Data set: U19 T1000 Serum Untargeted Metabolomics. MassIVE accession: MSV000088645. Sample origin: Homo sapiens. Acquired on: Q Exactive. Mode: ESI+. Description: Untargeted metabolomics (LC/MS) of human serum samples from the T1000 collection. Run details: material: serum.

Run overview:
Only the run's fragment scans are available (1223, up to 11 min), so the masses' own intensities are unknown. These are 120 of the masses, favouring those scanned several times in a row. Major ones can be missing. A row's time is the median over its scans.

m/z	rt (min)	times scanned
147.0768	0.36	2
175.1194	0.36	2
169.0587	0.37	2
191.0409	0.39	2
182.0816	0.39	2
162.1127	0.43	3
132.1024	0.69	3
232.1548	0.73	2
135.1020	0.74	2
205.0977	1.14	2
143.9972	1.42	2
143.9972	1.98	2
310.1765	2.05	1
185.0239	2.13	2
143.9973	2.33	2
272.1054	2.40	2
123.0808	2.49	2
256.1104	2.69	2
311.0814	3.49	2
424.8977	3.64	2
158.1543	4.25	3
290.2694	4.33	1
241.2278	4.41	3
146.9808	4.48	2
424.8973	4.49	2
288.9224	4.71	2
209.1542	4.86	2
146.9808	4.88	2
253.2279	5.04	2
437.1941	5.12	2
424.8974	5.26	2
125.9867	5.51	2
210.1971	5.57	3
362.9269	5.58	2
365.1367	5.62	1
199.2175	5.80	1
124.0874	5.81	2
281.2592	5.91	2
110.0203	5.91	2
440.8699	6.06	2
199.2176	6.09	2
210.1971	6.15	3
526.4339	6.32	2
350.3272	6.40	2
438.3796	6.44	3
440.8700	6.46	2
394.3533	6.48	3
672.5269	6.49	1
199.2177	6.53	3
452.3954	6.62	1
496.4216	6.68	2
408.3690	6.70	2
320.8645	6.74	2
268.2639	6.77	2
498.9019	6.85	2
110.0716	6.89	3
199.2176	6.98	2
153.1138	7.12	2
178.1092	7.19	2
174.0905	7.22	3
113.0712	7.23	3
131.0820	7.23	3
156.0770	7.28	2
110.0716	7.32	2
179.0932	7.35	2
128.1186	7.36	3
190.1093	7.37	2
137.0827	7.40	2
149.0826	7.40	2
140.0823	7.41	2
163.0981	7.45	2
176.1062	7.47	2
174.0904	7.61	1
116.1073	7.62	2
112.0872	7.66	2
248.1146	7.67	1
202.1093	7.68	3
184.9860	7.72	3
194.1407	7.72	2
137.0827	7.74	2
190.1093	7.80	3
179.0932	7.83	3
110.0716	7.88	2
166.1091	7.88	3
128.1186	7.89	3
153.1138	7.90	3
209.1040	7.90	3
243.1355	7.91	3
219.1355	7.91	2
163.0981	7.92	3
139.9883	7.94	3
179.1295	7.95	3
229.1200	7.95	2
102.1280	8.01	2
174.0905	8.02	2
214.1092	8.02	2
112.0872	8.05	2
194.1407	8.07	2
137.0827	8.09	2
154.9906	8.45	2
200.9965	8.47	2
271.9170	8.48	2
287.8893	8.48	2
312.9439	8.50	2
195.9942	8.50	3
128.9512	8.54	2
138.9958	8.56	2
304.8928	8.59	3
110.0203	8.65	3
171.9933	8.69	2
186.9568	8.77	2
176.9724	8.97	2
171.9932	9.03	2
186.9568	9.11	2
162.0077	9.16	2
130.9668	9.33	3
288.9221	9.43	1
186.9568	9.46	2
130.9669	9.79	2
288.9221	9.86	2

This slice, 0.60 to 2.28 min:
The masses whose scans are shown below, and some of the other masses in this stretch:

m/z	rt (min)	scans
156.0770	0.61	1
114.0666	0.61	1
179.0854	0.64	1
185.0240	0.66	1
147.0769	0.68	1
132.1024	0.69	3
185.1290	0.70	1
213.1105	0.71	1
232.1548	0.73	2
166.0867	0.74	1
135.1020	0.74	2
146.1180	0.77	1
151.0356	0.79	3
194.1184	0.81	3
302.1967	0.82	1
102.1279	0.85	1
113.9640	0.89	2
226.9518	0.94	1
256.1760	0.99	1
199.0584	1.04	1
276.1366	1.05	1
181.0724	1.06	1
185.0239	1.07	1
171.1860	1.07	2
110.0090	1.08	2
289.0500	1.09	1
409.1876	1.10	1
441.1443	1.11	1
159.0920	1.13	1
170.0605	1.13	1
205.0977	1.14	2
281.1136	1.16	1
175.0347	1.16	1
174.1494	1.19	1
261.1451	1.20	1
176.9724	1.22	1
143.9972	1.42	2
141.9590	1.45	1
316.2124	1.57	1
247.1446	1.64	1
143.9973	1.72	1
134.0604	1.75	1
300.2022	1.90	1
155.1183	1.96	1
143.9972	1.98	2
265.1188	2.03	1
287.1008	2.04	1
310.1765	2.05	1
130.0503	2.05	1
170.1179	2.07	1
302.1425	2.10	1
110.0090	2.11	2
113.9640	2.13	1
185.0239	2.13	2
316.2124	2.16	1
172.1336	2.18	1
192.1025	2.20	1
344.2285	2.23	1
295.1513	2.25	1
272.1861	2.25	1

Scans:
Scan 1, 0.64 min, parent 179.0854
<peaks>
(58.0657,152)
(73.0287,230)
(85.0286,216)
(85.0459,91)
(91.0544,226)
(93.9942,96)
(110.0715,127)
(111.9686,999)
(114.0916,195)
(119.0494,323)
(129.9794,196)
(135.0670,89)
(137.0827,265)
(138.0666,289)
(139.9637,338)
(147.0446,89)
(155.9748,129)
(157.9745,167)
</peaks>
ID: By mass alone: 114.0916 C6H12NO+, 73.0287 C3H5O2+, 58.0657 C3H8N+. No confident formula. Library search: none.

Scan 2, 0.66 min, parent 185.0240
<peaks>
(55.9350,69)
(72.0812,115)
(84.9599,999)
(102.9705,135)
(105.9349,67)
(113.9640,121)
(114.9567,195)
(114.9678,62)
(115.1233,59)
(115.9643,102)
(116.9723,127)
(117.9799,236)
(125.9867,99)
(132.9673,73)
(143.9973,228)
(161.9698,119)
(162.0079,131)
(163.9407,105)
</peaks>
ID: Reads as inorganic or metal-containing ion.

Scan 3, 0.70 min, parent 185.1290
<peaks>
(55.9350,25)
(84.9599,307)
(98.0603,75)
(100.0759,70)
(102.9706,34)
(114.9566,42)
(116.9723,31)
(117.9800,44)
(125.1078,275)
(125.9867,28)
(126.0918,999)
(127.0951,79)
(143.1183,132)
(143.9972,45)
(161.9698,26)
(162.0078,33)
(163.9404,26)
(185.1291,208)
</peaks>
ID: Tentatively N-[3-(2-oxopyrrolidin-1-yl)propyl]acetamide, CC(=O)NCCCN1CCCC1=O (C9H16N2O2, [M+H]+).
Candidates for C9H16N2O2 [M+H]+, with the chance of each: N-[3-(2-oxopyrrolidin-1-yl)propyl]acetamide, CC(=O)NCCCN1CCCC1=O: 0.51 | not listed: 0.49
Annotated peaks: 98.0603 C5H8NO+ (loss of C4H9NO) | 100.0759 C5H10NO+ (loss of C4H7NO) | 125.1078 C7H13N2+ (loss of C2H4O2) | 126.0918 C7H12NO+ (loss of C2H5NO) | 143.1183 C7H15N2O+ (loss of C2H2O) | 185.1291 C9H17N2O2+ (precursor)

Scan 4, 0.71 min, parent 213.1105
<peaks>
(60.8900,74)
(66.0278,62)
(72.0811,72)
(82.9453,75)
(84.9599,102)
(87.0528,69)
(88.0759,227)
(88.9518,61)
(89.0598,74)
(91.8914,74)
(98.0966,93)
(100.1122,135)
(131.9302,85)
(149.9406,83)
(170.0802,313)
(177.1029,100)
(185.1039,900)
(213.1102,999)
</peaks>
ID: Tentative composition C9H18NaO4+. This spectrum alone may not be enough to confirm it. Much of the strong signal is not assigned to this ion.

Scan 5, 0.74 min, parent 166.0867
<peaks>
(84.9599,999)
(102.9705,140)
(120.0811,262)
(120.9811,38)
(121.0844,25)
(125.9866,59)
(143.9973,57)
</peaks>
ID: Ion formula C9H12NO2+; adduct and structure open. Much of the strong signal is not assigned to this ion.

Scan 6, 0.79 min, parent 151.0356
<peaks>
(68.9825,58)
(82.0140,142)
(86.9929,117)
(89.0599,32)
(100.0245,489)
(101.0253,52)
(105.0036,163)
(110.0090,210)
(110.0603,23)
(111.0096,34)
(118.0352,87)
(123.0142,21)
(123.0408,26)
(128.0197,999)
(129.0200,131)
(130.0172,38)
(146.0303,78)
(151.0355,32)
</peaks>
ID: Reads as magnesium adduct ion (MgC5H7N2O2+).

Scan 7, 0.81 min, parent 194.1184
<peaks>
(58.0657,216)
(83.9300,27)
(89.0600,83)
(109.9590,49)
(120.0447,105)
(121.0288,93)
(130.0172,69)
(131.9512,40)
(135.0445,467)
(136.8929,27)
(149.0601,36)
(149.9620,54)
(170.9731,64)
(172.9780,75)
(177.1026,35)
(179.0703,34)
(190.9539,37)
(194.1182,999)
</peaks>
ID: Tentative composition C11H16NO2+.
Annotated peaks: 58.0657 C3H8N+ (loss of C8H8O2) | 120.0447 C7H6NO+ (loss of C4H10O) | 121.0288 C7H5O2+ (loss of C4H11N) | 135.0445 C8H7O2+ (loss of C3H9N) | 149.0601 C9H9O2+ (loss of C2H7N) | 194.1182 C11H16NO2+ (precursor)

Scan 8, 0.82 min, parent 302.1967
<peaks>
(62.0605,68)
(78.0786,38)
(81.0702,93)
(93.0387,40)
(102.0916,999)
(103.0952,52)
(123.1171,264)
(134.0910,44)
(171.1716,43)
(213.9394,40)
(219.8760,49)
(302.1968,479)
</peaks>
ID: Tentatively CC1(C)CC(OC(=O)CCC(=O)O)CC(C)(C)N1CCO (C15H27NO5, [M+H]+).
Candidates for C15H27NO5 [M+H]+, with the chance of each: CC1(C)CC(OC(=O)CCC(=O)O)CC(C)(C)N1CCO: 0.63 | CC1(C)CC(O)CC(C)(C)N1CCOC(=O)CCC(=O)O: 0.05 | CCON1C(C)(C)CC(OC(=O)CCC(=O)O)CC1(C)C: 0.04 | CC(O)N1C(C)(C)CC(OC(=O)CCC(=O)O)CC1(C)C: 0.03 | not listed: 0.25
Annotated peaks: 62.0605 C2H8NO+ | 81.0702 C6H9+ | 102.0916 C5H12NO+ | 123.1171 C9H15+ (loss of C6H13NO5) | 302.1968 C15H28NO5+ (precursor)

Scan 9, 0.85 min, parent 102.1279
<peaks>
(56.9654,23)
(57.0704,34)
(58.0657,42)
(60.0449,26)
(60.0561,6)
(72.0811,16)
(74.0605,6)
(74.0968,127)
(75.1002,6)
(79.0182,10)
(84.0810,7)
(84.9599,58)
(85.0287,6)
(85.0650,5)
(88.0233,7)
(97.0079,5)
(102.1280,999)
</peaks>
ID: Ion C6H16N+, likely [M+H]+ of C6H15N; structure open. Class: Organonitrogen compounds.
Candidates for C6H15N [M+H]+, with the chance of each: Triethylamine, CCN(CC)CC: 0.61 | not listed: 0.39
Annotated peaks: 57.0704 C4H9+ (loss of C2H7N) | 58.0657 C3H8N+ (loss of C3H8) | 72.0811 C4H10N+ (loss of C2H6) | 74.0968 C4H12N+ (loss of C2H4) | 102.1280 C6H16N+ (precursor)

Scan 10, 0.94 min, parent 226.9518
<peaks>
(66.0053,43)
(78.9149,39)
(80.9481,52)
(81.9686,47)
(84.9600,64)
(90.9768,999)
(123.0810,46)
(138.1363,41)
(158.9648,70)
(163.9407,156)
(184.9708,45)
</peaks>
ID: Reads as salt cluster ion.

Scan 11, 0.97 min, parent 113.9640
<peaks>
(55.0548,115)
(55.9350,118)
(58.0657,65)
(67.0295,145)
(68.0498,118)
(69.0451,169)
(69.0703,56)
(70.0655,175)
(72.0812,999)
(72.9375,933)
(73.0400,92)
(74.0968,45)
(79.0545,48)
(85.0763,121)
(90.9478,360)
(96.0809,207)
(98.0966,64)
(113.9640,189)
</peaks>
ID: Reads as iron adduct ion (FeC2H4NO+). This scan alone may not settle the call.

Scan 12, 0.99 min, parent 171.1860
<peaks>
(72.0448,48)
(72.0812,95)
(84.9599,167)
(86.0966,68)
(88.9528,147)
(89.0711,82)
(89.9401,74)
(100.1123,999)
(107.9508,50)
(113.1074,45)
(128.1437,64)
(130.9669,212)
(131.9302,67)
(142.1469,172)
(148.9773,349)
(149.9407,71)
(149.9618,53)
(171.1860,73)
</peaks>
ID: Ion C10H23N2+, likely [M+H]+ of C10H22N2; structure open.
Candidates for C10H22N2 [M+H]+, with the chance of each: N,N,N',N'-tetraethylethene-1,2-diamine, CCN(C=CN(CC)CC)CC: 0.17 | not listed: 0.83
Annotated peaks: 72.0812 C4H10N+ (loss of C6H13N) | 86.0966 C5H12N+ (loss of C5H11N) | 100.1123 C6H14N+ (loss of C4H9N) | 113.1074 C6H13N2+ (loss of C4H10) | 128.1437 C8H18N+ (loss of C2H5N) | 171.1860 C10H23N2+ (precursor)

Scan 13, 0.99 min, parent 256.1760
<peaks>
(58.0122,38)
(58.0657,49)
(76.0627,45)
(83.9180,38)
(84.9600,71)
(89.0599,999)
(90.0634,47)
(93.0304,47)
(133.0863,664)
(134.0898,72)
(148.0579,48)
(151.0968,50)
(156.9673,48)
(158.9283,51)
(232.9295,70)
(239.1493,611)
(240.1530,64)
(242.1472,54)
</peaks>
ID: [M+NH4]+ of C10H22O6, probably pentaethylene glycol, OCCOCCOCCOCCOCCO. Class: Organooxygen compounds.
Candidates for C10H22O6 [M+NH4]+, with the chance of each: pentaethylene glycol, OCCOCCOCCOCCOCCO: 0.88 | not listed: 0.12
Annotated peaks: 89.0599 C4H9O2+ (piece *CCOCCO) | 133.0863 C6H13O3+ (piece *CCOCCOCCO) | 151.0968 C6H15O4+ (piece *OCCOCCOCCO) | 239.1493 C10H23O6+ (loss of NH3)

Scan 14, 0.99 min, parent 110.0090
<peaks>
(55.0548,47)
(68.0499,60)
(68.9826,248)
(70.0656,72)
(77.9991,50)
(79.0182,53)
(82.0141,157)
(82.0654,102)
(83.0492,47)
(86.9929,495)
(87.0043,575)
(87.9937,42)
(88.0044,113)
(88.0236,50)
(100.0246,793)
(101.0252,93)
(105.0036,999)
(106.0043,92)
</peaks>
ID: Reads as magnesium adduct ion (MgC3H4NO2+).

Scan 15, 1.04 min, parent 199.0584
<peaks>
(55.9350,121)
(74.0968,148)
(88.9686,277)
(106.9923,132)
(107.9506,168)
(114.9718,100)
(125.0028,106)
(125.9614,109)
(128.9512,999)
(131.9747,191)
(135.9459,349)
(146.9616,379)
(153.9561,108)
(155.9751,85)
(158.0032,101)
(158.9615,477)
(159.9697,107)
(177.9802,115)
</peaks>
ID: Reads as inorganic or metal-containing ion.

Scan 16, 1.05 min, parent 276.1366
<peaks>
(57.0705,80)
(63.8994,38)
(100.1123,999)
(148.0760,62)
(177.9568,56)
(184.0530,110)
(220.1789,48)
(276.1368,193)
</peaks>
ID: By mass alone: 100.1123 C6H14N+, 57.0705 C4H9+. Tentative formulas, best first: C12H23NO4P+ 0.44. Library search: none.

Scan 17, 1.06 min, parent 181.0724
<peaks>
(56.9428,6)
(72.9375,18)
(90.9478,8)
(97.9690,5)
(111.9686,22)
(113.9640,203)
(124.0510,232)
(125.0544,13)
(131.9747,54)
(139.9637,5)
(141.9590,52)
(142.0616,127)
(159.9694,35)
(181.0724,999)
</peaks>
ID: [M+H]+ of C7H8N4O2, probably Theophylline, Cn1c(=O)c2[nH]cnc2n(C)c1=O. Class: Imidazopyrimidines.
Candidates for C7H8N4O2 [M+H]+, with the chance of each: Theophylline, Cn1c(=O)c2[nH]cnc2n(C)c1=O: 0.86 | Paraxanthine, Cn1c(O)nc2ncn(C)c2c1=O: 0.07 | not listed: 0.07
Annotated peaks: 124.0510 C5H6N3O+ (loss of C2H3NO) | 142.0616 C5H8N3O2+ (loss of C2HN) | 181.0724 C7H9N4O2+ (precursor)

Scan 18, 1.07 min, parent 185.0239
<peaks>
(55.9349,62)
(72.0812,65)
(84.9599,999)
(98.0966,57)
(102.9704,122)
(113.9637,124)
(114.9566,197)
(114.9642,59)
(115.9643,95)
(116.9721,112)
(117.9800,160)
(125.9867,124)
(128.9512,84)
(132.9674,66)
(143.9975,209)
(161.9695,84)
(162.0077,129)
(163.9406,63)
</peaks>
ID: Reads as inorganic or metal-containing ion.

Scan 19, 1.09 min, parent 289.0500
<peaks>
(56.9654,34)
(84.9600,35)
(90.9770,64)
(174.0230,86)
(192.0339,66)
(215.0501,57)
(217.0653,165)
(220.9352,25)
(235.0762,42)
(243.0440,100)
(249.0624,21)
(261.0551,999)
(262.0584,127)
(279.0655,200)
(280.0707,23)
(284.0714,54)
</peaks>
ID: Losses from the precursor: CO to 261.0551. Tentative formulas, best first: C10H13N2O6S+ 0.10. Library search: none.

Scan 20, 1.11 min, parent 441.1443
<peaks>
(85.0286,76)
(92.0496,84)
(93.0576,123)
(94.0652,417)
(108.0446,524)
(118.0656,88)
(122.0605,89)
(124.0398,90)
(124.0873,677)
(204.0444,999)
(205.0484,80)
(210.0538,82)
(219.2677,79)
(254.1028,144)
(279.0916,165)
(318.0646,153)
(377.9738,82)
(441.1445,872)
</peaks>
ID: [M+H]+ of C18H24N4O7S, probably Cc1cc(C)nc(NS(=O)(=O)c2ccc(NC3OC(CO)C(O)C(O)C3O)cc2)n1. Class: Benzene and substituted derivatives.
Candidates for C18H24N4O7S [M+H]+, with the chance of each: Cc1cc(C)nc(NS(=O)(=O)c2ccc(NC3OC(CO)C(O)C(O)C3O)cc2)n1: 0.70 | not listed: 0.30
Annotated peaks: 85.0286 C4H5O2+ | 92.0496 C6H6N+ | 93.0576 C6H7N+• | 94.0652 C6H8N+ | 108.0446 C6H6NO+ | 118.0656 C8H8N+ | 122.0605 C7H8NO+ | 124.0398 C6H6NO2+ | 124.0873 C6H10N3+ (piece *Nc1nc(C)cc(C)n1) | 254.1028 C12H16NO5+ (piece *c1ccc(NC2OC(CO)C(O)C(O)C2O)cc1) | 279.0916 C12H15N4O2S+ (piece *Nc1ccc(S(=O)(=O)Nc2nc(C)cc(C)n2)cc1) | 318.0646 C12H16NO7S+ (piece *S(=O)(=O)c1ccc(NC2OC(CO)C(O)C(O)C2O)cc1) | 441.1445 C18H25N4O7S+ (precursor)

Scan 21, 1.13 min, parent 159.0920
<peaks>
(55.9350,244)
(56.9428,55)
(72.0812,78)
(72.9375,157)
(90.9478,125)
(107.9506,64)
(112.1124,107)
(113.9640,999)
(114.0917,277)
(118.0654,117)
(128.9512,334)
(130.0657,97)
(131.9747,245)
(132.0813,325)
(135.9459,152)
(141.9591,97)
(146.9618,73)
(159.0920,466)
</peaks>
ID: Tentative composition C10H11N2+. Much of the strong signal is not assigned to this ion.

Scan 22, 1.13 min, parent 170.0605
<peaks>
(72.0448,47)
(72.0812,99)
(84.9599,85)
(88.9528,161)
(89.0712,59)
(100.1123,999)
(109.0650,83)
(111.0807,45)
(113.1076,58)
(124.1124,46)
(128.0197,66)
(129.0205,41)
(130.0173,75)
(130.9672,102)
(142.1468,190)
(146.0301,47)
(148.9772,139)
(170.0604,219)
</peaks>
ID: Ion formula C11H8NO+; adduct and structure open. This ion alone may not settle the call. Much of the strong signal is not assigned to this ion.

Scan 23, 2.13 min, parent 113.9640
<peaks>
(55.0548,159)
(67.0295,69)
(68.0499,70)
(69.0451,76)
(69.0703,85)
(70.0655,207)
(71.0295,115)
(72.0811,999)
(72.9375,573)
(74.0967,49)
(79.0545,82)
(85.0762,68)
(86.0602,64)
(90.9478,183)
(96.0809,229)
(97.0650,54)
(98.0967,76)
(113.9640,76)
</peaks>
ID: Reads as iron adduct ion (FeC2H4NO+). This scan alone may not settle the call.

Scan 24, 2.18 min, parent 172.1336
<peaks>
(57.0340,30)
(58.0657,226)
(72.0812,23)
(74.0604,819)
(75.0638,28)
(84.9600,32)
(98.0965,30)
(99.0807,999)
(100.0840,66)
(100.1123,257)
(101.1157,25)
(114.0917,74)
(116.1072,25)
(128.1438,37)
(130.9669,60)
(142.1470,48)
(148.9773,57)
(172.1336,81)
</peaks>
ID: Ion C9H18NO2+, likely [M+H]+ of C9H17NO2; structure open.
Annotated peaks: 58.0657 C3H8N+ (loss of C6H10O2) | 74.0604 C3H8NO+ (loss of C6H10O) | 99.0807 C6H11O+ (loss of C3H7NO) | 100.1123 C6H14N+ (loss of C3H4O2) | 114.0917 C6H12NO+ (loss of C3H6O) | 172.1336 C9H18NO2+ (precursor)

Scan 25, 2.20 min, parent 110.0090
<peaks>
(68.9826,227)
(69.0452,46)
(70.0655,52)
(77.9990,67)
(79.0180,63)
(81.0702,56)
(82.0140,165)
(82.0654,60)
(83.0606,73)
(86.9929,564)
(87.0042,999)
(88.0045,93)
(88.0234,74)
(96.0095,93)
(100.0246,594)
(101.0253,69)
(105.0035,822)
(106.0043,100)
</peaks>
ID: Reads as magnesium adduct ion (MgC3H4NO2+).

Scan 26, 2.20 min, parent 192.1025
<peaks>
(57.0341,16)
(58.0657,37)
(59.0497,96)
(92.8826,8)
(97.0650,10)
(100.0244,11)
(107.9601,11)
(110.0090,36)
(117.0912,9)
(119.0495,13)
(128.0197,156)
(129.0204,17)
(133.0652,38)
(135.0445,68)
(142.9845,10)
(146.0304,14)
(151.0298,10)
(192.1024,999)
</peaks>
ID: Ion formula C11H14NO2+; adduct and structure open. This ion alone may not settle the call.
Annotated peaks: 57.0341 C3H5O+ (loss of C8H9NO) | 58.0657 C3H8N+ (loss of C8H6O2) | 59.0497 C3H7O+ (loss of C8H7NO) | 97.0650 C6H9O+ (loss of C5H5NO) | 119.0495 C8H7O+ (loss of C3H7NO) | 133.0652 C9H9O+ (loss of C2H5NO) | 135.0445 C8H7O2+ (loss of C3H7N) | 192.1024 C11H14NO2+ (precursor)

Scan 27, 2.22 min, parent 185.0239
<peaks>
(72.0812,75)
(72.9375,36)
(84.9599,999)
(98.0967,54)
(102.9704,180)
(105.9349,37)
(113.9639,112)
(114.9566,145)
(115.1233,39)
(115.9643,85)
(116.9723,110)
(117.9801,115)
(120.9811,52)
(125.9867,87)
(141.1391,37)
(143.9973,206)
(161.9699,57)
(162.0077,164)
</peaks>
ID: Reads as inorganic or metal-containing ion.

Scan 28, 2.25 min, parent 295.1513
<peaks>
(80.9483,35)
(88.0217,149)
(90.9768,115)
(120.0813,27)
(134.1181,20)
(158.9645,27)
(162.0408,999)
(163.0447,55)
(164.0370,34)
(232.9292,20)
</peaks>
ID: Tentative formulas, best first: C12H27N2O2S2+ 0.36. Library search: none.

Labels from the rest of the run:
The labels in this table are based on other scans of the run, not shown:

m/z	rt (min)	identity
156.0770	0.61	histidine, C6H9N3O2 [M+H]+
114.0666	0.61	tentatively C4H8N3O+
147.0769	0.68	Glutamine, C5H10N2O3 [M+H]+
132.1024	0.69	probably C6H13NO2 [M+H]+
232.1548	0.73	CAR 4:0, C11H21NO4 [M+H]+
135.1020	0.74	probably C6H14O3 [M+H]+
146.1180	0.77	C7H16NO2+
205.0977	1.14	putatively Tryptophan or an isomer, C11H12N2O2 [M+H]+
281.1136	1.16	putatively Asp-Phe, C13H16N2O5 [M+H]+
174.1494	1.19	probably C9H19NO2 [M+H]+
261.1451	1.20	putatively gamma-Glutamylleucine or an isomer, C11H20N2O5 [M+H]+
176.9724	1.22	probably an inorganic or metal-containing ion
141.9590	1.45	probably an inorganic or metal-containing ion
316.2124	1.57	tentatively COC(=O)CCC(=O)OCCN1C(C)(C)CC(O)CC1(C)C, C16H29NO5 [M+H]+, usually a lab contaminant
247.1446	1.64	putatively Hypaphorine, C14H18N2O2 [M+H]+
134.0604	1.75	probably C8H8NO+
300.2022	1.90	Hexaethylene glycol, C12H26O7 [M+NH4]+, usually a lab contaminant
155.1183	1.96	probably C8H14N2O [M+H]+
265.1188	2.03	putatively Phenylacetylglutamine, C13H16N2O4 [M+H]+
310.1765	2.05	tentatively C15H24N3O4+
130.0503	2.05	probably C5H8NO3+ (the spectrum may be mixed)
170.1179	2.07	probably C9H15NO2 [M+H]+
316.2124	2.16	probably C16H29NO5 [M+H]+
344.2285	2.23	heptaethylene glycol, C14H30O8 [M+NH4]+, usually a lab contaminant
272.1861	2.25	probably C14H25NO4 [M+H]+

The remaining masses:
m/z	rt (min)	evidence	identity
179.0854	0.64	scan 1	unknown
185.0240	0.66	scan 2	probably an inorganic or metal-containing ion
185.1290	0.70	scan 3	tentatively N-[3-(2-oxopyrrolidin-1-yl)propyl]acetamide, C9H16N2O2 [M+H]+
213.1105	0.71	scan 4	tentatively C9H18NaO4+ (the spectrum may be mixed)
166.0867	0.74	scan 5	probably C9H12NO2+ (the spectrum may be mixed)
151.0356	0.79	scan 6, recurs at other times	probably a magnesium adduct ion (perhaps background, or a peak's tail)
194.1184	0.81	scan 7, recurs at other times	tentatively C11H16NO2+ (perhaps background, or a peak's tail)
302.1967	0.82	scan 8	tentatively CC1(C)CC(OC(=O)CCC(=O)O)CC(C)(C)N1CCO, C15H27NO5 [M+H]+, usually a lab contaminant
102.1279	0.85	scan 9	probably C6H15N [M+H]+
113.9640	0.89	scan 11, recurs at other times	probably an iron adduct ion (perhaps background, or a peak's tail)
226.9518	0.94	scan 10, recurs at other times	probably a salt cluster ion (perhaps background, or a peak's tail)
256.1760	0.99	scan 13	likely pentaethylene glycol, C10H22O6 [M+NH4]+, usually a lab contaminant
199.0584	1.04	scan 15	probably an inorganic or metal-containing ion
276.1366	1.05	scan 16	unknown
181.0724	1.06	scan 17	likely Theophylline, C7H8N4O2 [M+H]+
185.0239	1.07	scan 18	probably an inorganic or metal-containing ion
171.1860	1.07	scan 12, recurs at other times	probably C10H22N2 [M+H]+ (perhaps background, or a peak's tail)
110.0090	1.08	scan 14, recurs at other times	probably a magnesium adduct ion (perhaps background, or a peak's tail)
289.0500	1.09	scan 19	unknown
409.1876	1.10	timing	probably [2M+H]+ of the molecule that gives 205.0977 (putatively Tryptophan or an isomer)
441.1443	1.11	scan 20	likely Cc1cc(C)nc(NS(=O)(=O)c2ccc(NC3OC(CO)C(O)C(O)C3O)cc2)n1, C18H24N4O7S [M+H]+
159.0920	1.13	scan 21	tentatively C10H11N2+ (the spectrum may be mixed)
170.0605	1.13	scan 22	probably C11H8NO+ (the spectrum may be mixed)
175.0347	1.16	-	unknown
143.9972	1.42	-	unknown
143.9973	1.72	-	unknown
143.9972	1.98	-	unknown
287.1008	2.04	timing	probably [M+Na]+ of the molecule that gives 265.1188 (putatively Phenylacetylglutamine)
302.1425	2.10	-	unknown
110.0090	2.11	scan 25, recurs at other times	probably a magnesium adduct ion (perhaps background, or a peak's tail)
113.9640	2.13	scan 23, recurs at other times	probably an iron adduct ion (perhaps background, or a peak's tail)
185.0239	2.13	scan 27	probably an inorganic or metal-containing ion
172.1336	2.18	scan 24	probably C9H17NO2 [M+H]+
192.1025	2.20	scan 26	probably C11H14NO2+
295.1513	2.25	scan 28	unknown

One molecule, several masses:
- At 1.14 min, 2 masses probably come from one molecule, putatively Tryptophan or an isomer (C11H12N2O2): 205.0977 [M+H]+ and 409.1876 [2M+H]+.
- At 2.03 min, 2 masses probably come from one molecule, putatively Phenylacetylglutamine (C13H16N2O4): 265.1188 [M+H]+ and 287.1008 [M+Na]+.